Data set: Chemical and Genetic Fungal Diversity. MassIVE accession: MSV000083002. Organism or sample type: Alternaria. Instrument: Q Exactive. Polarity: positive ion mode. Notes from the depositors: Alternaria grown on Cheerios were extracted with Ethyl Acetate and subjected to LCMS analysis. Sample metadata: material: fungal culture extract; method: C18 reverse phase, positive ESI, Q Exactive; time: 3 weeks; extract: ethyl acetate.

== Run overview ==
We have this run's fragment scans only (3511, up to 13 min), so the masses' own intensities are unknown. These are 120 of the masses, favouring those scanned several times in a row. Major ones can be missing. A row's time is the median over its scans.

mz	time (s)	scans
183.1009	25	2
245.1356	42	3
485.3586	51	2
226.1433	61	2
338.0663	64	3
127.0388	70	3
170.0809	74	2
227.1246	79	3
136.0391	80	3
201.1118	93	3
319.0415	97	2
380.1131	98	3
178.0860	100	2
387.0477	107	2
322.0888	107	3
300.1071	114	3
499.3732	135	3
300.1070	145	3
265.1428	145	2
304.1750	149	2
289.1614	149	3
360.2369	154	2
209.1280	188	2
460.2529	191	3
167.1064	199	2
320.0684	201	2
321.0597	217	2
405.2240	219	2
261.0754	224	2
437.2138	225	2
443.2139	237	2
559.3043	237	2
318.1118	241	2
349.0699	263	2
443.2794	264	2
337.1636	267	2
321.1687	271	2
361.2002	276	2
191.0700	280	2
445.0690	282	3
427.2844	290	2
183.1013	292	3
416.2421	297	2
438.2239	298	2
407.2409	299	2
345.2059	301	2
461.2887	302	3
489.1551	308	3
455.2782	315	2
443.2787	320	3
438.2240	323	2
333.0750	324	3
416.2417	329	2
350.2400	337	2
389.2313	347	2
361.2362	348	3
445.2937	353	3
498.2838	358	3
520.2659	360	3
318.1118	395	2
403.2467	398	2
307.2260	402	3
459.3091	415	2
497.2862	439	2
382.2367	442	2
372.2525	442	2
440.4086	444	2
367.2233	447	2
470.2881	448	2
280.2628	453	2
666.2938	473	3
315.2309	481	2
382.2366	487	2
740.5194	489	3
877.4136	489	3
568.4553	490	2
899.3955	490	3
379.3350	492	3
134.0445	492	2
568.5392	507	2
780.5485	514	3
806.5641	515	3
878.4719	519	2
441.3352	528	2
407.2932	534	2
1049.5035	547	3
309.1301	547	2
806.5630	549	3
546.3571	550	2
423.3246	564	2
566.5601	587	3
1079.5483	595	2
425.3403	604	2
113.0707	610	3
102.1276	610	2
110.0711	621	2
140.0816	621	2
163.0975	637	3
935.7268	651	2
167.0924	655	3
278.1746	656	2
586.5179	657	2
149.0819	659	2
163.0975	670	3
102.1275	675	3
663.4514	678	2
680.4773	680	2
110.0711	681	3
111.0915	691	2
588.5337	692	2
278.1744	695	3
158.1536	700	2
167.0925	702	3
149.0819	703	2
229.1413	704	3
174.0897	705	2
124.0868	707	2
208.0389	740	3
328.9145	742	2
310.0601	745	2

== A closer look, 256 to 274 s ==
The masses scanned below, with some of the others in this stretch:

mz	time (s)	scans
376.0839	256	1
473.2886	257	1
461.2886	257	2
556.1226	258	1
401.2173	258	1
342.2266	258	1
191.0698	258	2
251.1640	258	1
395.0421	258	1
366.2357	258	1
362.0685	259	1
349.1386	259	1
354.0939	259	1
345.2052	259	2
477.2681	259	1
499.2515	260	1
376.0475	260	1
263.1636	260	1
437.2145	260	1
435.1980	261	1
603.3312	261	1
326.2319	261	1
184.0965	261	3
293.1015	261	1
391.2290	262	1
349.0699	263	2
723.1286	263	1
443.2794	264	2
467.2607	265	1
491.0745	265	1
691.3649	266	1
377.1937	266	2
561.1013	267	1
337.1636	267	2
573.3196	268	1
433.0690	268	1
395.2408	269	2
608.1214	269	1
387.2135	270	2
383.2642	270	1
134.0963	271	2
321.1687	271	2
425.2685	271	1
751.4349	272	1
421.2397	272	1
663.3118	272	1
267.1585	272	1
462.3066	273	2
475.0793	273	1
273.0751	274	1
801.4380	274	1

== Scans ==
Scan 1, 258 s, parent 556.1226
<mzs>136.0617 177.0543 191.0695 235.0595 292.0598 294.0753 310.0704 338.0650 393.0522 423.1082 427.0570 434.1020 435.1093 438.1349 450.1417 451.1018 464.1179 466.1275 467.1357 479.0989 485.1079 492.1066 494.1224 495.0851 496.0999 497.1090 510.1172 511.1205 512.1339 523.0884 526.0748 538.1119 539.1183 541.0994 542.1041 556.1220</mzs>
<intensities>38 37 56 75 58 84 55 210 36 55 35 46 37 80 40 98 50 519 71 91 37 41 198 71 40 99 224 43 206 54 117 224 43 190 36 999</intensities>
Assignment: Ion formula C30H22NO10+; adduct and structure open. Confidence 0.99.
Peak assignments: 556.1220 precursor; 541.0994 C29H19NO10+•; 538.1119 C30H20NO9+; 526.0748 C28H16NO10+; 523.0884 C29H17NO9+•; 512.1339 C29H22NO8+; 510.1172 C29H20NO8+; 497.1090 C28H19NO8+•; 496.0999 C28H18NO8+; 494.1224 C29H20NO7+; 492.1066 C29H18NO7+; 479.0989 C28H17NO7+•; 467.1357 C28H21NO6+•; 466.1275 C28H20NO6+; 451.1018 C24H19O9+; 434.1020 C27H16NO5+; 423.1082 C26H17NO5+•; 338.0650 C18H12NO6+; 310.0704 C17H12NO5+; 294.0753 C17H12NO4+; 292.0598 C17H10NO4+; 235.0595 C12H11O5+; 191.0695 C11H11O3+; 177.0543 C10H9O3+

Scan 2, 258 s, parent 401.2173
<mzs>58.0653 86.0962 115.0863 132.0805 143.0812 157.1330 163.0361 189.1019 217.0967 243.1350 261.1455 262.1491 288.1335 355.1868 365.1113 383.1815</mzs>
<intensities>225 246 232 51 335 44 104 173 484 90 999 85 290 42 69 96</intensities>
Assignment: Ion formula C21H29N4O4+; adduct and structure open. Confidence 0.97.
Peak assignments: 288.1335 C15H18N3O3+; 217.0967 C12H13N2O2+; 189.1019 C11H13N2O+; 157.1330 C8H17N2O+; 143.0812 C6H11N2O2+; 132.0805 C9H10N+; 115.0863 C5H11N2O+; 86.0962 C5H12N+; 58.0653 C3H8N+

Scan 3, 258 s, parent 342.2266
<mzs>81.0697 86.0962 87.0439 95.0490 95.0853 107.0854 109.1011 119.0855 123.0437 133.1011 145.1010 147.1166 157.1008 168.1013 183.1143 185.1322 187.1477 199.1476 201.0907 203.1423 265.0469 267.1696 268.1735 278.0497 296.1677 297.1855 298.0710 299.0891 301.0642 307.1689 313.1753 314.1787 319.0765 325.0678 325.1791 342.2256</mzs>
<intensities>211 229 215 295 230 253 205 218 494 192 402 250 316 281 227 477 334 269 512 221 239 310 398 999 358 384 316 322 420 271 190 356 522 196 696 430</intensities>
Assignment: Ion formula C18H32NO5+; adduct and structure open. This scan alone may not settle the call.

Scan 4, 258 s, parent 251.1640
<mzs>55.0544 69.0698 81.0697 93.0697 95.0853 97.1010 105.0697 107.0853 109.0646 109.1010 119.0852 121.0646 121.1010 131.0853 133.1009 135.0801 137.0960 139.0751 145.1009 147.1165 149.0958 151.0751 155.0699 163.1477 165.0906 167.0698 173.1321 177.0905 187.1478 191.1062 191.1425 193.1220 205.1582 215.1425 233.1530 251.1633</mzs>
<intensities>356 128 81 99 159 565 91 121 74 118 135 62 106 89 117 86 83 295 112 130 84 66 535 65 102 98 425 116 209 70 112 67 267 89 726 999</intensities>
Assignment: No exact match. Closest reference: 12,15-dihydroxy-7-methyl-8-oxabicyclo[11.3.0]hexadeca-2,10-dien-9-one, CC1CCCC=CC2CC(O)CC2C(O)C=CC(=O)O1 ([M+H-H2O]+ 263.1642), shifted by -12.0000 (-C). That gives C15H23O3+. The link is tentative.
Peak assignments: 251.1633 precursor; 233.1530 C15H21O2+; 215.1425 C15H19O+; 205.1582 C14H21O+; 191.1425 C13H19O+; 187.1478 C14H19+; 177.0905 C11H13O2+; 173.1321 C13H17+; 163.1477 C12H19+; 151.0751 C9H11O2+; 147.1165 C11H15+; 145.1009 C11H13+; 139.0751 C8H11O2+; 135.0801 C9H11O+; 133.1009 C10H13+; 131.0853 C10H11+; 121.1010 C9H13+; 121.0646 C8H9O+; 119.0852 C9H11+; 109.1010 C8H13+; 107.0853 C8H11+; 105.0697 C8H9+; 97.1010 C7H13+; 95.0853 C7H11+; 93.0697 C7H9+; 81.0697 C6H9+; 69.0698 C5H9+; 55.0544 C4H7+

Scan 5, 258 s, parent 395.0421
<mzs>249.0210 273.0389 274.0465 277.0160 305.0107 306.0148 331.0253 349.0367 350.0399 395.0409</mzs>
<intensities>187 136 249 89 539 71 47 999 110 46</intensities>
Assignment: Neutral losses: CH2O2 to 349.0367. Ranked ion formulas (unconfirmed): C17H15O9S+, score 0.64. Top candidate: [M+H]+ of C17H14O9S. If C17H15O9S+: fragments: 349.0367 C16H13O7S+, 331.0253 C16H11O6S+, 305.0107 C14H9O6S+, 277.0160 C13H9O5S+, 273.0389 C14H9O6+, 249.0210 C12H9O4S+. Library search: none.

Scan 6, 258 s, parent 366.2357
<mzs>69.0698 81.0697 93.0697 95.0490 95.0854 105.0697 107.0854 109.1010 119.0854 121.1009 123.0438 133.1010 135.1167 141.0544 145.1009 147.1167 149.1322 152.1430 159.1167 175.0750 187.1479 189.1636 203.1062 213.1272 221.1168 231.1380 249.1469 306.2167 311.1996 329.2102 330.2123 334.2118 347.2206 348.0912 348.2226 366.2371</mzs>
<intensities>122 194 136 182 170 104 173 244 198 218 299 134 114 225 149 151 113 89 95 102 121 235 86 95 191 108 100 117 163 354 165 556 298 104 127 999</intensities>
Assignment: Ion formula probably C21H33O5+. The selected precursor is its M+1 isotope peak. Confidence 0.72.

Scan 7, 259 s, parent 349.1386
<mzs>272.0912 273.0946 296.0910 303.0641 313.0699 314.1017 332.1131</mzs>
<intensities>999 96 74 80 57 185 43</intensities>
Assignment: Ion formula probably C17H21N2O6+. Confidence 0.68.
Peak assignments: 332.1131 C17H18NO6+; 314.1017 C17H16NO5+; 296.0910 C17H14NO4+; 272.0912 C15H14NO4+

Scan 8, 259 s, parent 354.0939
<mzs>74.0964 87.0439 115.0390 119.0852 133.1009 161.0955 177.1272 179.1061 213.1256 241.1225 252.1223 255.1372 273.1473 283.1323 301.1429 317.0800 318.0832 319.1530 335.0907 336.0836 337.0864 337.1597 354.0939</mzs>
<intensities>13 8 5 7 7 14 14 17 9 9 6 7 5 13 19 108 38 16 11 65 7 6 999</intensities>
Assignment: Ion formula probably C17H17NNaO6+. This scan alone may not settle the call.

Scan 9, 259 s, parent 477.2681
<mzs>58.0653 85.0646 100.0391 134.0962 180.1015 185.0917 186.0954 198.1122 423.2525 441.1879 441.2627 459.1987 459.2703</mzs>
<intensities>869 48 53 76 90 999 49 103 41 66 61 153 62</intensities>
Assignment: Low-mass fragments fit 134.0962 C9H12N+, 100.0391 C4H6NO2+, 58.0653 C3H8N+. No confident formula. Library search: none.

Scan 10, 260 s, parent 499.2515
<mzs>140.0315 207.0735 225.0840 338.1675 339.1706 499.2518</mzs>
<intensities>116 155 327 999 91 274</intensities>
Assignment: Ion formula probably C24H36N4NaO6+. Confidence 0.54.
Peak assignments: 499.2518 precursor; 338.1675 C14H25N3NaO5+; 225.0840 C8H14N2NaO4+; 207.0735 C8H12N2NaO3+; 140.0315 C4H7NNaO3+

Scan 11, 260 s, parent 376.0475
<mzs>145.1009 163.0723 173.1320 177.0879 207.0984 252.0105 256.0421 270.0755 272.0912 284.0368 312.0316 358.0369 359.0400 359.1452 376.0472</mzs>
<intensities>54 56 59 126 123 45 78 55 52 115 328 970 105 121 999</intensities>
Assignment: Ion C17H14NO7S+, likely [M+H]+ of C17H13NO7S; structure open. Confidence 0.80.
Peak assignments: 376.0472 precursor; 358.0369 C17H12NO6S+; 312.0316 C16H10NO4S+; 284.0368 C15H10NO3S+; 272.0912 C15H14NO4+; 270.0755 C15H12NO4+; 256.0421 C14H10NO2S+

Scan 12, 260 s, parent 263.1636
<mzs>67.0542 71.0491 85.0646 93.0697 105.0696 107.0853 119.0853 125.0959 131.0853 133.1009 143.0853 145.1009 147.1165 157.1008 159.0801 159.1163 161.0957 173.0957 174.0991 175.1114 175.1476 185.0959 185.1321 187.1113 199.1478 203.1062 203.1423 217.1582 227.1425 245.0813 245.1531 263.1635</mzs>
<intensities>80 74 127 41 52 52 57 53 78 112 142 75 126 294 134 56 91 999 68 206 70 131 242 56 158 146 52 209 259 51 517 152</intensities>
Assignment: Ion formula C16H23O3+; adduct and structure open. Confidence 1.00.
Peak assignments: 263.1635 precursor; 245.1531 C16H21O2+; 227.1425 C16H19O+; 217.1582 C15H21O+; 203.1423 C14H19O+; 203.1062 C13H15O2+; 199.1478 C15H19+; 187.1113 C13H15O+; 185.1321 C14H17+; 185.0959 C13H13O+; 175.1476 C13H19+; 175.1114 C12H15O+; 173.0957 C12H13O+; 161.0957 C11H13O+; 159.1163 C12H15+; 159.0801 C11H11O+; 157.1008 C12H13+; 147.1165 C11H15+; 145.1009 C11H13+; 143.0853 C11H11+; 133.1009 C10H13+; 131.0853 C10H11+; 125.0959 C8H13O+; 119.0853 C9H11+; 107.0853 C8H11+; 105.0696 C8H9+; 93.0697 C7H9+; 85.0646 C5H9O+; 71.0491 C4H7O+; 67.0542 C5H7+

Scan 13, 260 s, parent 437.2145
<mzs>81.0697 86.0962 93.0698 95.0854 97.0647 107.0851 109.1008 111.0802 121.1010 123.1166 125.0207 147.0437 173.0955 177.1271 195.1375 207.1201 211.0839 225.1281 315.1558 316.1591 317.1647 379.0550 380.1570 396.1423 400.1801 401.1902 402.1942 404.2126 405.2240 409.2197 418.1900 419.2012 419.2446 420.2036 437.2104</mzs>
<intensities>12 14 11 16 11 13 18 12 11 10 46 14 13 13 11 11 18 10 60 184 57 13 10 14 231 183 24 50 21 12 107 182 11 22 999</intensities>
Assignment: Low-mass fragments fit 111.0802 C7H11O+, 109.1008 C8H13+, 107.0851 C8H11+, 95.0854 C7H11+, 86.0962 C5H12N+, 81.0697 C6H9+. No confident formula. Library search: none.

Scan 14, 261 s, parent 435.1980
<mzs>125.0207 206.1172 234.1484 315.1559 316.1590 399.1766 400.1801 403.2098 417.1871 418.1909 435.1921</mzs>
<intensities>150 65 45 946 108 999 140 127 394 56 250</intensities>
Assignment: Ion C21H32NaO8+, likely [M+Na]+ of C21H32O8; structure open. Confidence 0.91.
Peak assignments: 417.1871 C21H30NaO7+; 315.1559 C17H24NaO4+; 125.0207 C4H6NaO3+

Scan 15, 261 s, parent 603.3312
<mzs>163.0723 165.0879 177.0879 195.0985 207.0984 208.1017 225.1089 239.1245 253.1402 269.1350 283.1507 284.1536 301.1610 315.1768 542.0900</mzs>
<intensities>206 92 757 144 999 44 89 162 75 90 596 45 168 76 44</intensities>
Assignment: No confident formula. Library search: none.

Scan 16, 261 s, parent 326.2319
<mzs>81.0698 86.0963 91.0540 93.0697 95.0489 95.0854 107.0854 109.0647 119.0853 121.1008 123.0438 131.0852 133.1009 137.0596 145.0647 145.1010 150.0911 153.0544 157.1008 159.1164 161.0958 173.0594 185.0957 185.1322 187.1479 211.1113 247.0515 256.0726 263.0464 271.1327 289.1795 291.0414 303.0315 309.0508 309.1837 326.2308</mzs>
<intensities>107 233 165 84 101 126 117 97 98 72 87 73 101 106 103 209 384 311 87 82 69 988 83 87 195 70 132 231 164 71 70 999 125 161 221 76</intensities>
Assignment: Ion formula probably C18H32NO4+. Confidence 0.78.
Peak assignments: 326.2308 precursor; 173.0594 C11H9O2+; 161.0958 C11H13O+; 159.1164 C12H15+; 157.1008 C12H13+; 153.0544 C8H9O3+; 150.0911 C9H12NO+; 145.1010 C11H13+; 145.0647 C10H9O+; 137.0596 C8H9O2+; 133.1009 C10H13+; 131.0852 C10H11+; 123.0438 C7H7O2+; 121.1008 C9H13+; 119.0853 C9H11+; 109.0647 C7H9O+; 107.0854 C8H11+; 95.0854 C7H11+; 95.0489 C6H7O+; 93.0697 C7H9+; 91.0540 C7H7+; 81.0698 C6H9+

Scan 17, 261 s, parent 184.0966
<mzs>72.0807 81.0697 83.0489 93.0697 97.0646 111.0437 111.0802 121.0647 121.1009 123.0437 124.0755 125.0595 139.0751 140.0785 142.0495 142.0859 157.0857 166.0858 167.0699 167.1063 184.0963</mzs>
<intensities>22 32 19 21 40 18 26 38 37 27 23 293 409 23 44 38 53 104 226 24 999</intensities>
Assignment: Ion C9H14NO3+, likely [M+H]+ of C9H13NO3; structure open. Confidence 0.92.
Peak assignments: 184.0963 precursor; 167.0699 C9H11O3+; 166.0858 C9H12NO2+; 157.0857 C8H13O3+; 142.0859 C7H12NO2+; 142.0495 C6H8NO3+; 139.0751 C8H11O2+; 125.0595 C7H9O2+; 124.0755 C7H10NO+; 123.0437 C7H7O2+; 121.0647 C8H9O+; 111.0802 C7H11O+; 111.0437 C6H7O2+; 97.0646 C6H9O+; 93.0697 C7H9+; 83.0489 C5H7O+; 81.0697 C6H9+; 72.0807 C4H10N+
Ranked candidates for C9H13NO3 [M+H]+: 3-Aipta, CC(=O)C1=C(O)C(C(C)C)NC1=O: 15%; not listed: 85%

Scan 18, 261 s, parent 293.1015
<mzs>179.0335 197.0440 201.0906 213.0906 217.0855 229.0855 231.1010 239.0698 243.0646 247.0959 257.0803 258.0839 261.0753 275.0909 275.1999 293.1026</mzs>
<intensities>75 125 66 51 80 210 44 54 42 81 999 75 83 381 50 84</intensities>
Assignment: Altenuene, COc1cc(O)c2c(c1)C1=CC(O)C(O)CC1(C)OC2=O; C15H16O6, [M+H]+. No standard was run. Confidence 0.90.
Peak assignments: 293.1026 precursor; 275.0909 C15H15O5+; 261.0753 C14H13O5+; 257.0803 C15H13O4+; 247.0959 C14H15O4+; 243.0646 C14H11O4+; 239.0698 C15H11O3+; 231.1010 C14H15O3+; 229.0855 C14H13O3+; 217.0855 C13H13O3+; 213.0906 C14H13O2+; 201.0906 C13H13O2+; 197.0440 C9H9O5+; 179.0335 C9H7O4+
Ranked candidates for C15H16O6 [M+H]+: Altenuene, COc1cc(O)c2c(c1)C1=CC(O)C(O)CC1(C)OC2=O: 90%; not listed: 10%

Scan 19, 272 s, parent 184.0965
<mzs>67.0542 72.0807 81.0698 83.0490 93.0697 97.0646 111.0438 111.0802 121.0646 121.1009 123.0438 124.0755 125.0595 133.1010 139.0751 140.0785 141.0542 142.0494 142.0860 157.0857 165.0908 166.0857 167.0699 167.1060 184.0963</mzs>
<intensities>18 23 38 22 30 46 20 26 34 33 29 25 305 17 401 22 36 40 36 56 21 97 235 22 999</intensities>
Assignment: Ion C9H14NO3+, likely [M+H]+ of C9H13NO3; structure open. Confidence 0.91.
Peak assignments: 184.0963 precursor; 167.0699 C9H11O3+; 166.0857 C9H12NO2+; 157.0857 C8H13O3+; 142.0860 C7H12NO2+; 142.0494 C6H8NO3+; 141.0542 C7H9O3+; 139.0751 C8H11O2+; 125.0595 C7H9O2+; 124.0755 C7H10NO+; 123.0438 C7H7O2+; 121.0646 C8H9O+; 111.0802 C7H11O+; 111.0438 C6H7O2+; 97.0646 C6H9O+; 93.0697 C7H9+; 83.0490 C5H7O+; 81.0698 C6H9+; 72.0807 C4H10N+; 67.0542 C5H7+
Ranked candidates for C9H13NO3 [M+H]+: 3-Aipta, CC(=O)C1=C(O)C(C(C)C)NC1=O: 15%; not listed: 85%

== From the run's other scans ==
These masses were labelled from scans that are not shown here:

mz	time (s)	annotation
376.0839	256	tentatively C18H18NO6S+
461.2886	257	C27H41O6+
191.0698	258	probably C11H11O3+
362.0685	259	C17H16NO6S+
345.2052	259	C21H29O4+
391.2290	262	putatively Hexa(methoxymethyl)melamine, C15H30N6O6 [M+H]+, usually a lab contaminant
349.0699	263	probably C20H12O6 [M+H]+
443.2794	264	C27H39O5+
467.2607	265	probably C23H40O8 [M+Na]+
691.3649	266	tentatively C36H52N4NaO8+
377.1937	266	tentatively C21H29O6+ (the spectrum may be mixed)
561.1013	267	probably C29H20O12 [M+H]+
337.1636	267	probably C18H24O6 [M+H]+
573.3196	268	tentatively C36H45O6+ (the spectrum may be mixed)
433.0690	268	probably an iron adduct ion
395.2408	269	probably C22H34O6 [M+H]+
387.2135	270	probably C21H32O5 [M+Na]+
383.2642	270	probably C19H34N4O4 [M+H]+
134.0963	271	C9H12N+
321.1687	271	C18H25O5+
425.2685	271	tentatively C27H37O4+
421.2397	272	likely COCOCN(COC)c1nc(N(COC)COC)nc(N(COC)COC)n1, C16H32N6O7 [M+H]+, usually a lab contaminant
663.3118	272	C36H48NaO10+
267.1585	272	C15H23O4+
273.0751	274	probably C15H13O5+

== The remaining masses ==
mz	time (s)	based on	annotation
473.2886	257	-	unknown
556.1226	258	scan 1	C30H22NO10+
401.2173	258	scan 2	C21H29N4O4+
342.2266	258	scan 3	probably C18H32NO5+
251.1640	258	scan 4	C15H23O3+
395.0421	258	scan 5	unknown
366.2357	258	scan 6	perhaps an isotope peak of C21H33O5+
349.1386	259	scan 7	tentatively C17H21N2O6+
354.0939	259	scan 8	tentatively C17H17NNaO6+
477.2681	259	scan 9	unknown
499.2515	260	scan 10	tentatively C24H36N4NaO6+
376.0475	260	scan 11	probably C17H13NO7S [M+H]+
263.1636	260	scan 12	C16H23O3+
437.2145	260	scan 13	unknown
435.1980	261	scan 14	probably C21H32O8 [M+Na]+
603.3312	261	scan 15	unknown
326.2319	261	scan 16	tentatively C18H32NO4+
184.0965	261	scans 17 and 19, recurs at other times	probably C9H13NO3 [M+H]+ (perhaps background, or a peak's tail)
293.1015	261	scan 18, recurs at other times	Altenuene, C15H16O6 [M+H]+ (perhaps background, or a peak's tail)
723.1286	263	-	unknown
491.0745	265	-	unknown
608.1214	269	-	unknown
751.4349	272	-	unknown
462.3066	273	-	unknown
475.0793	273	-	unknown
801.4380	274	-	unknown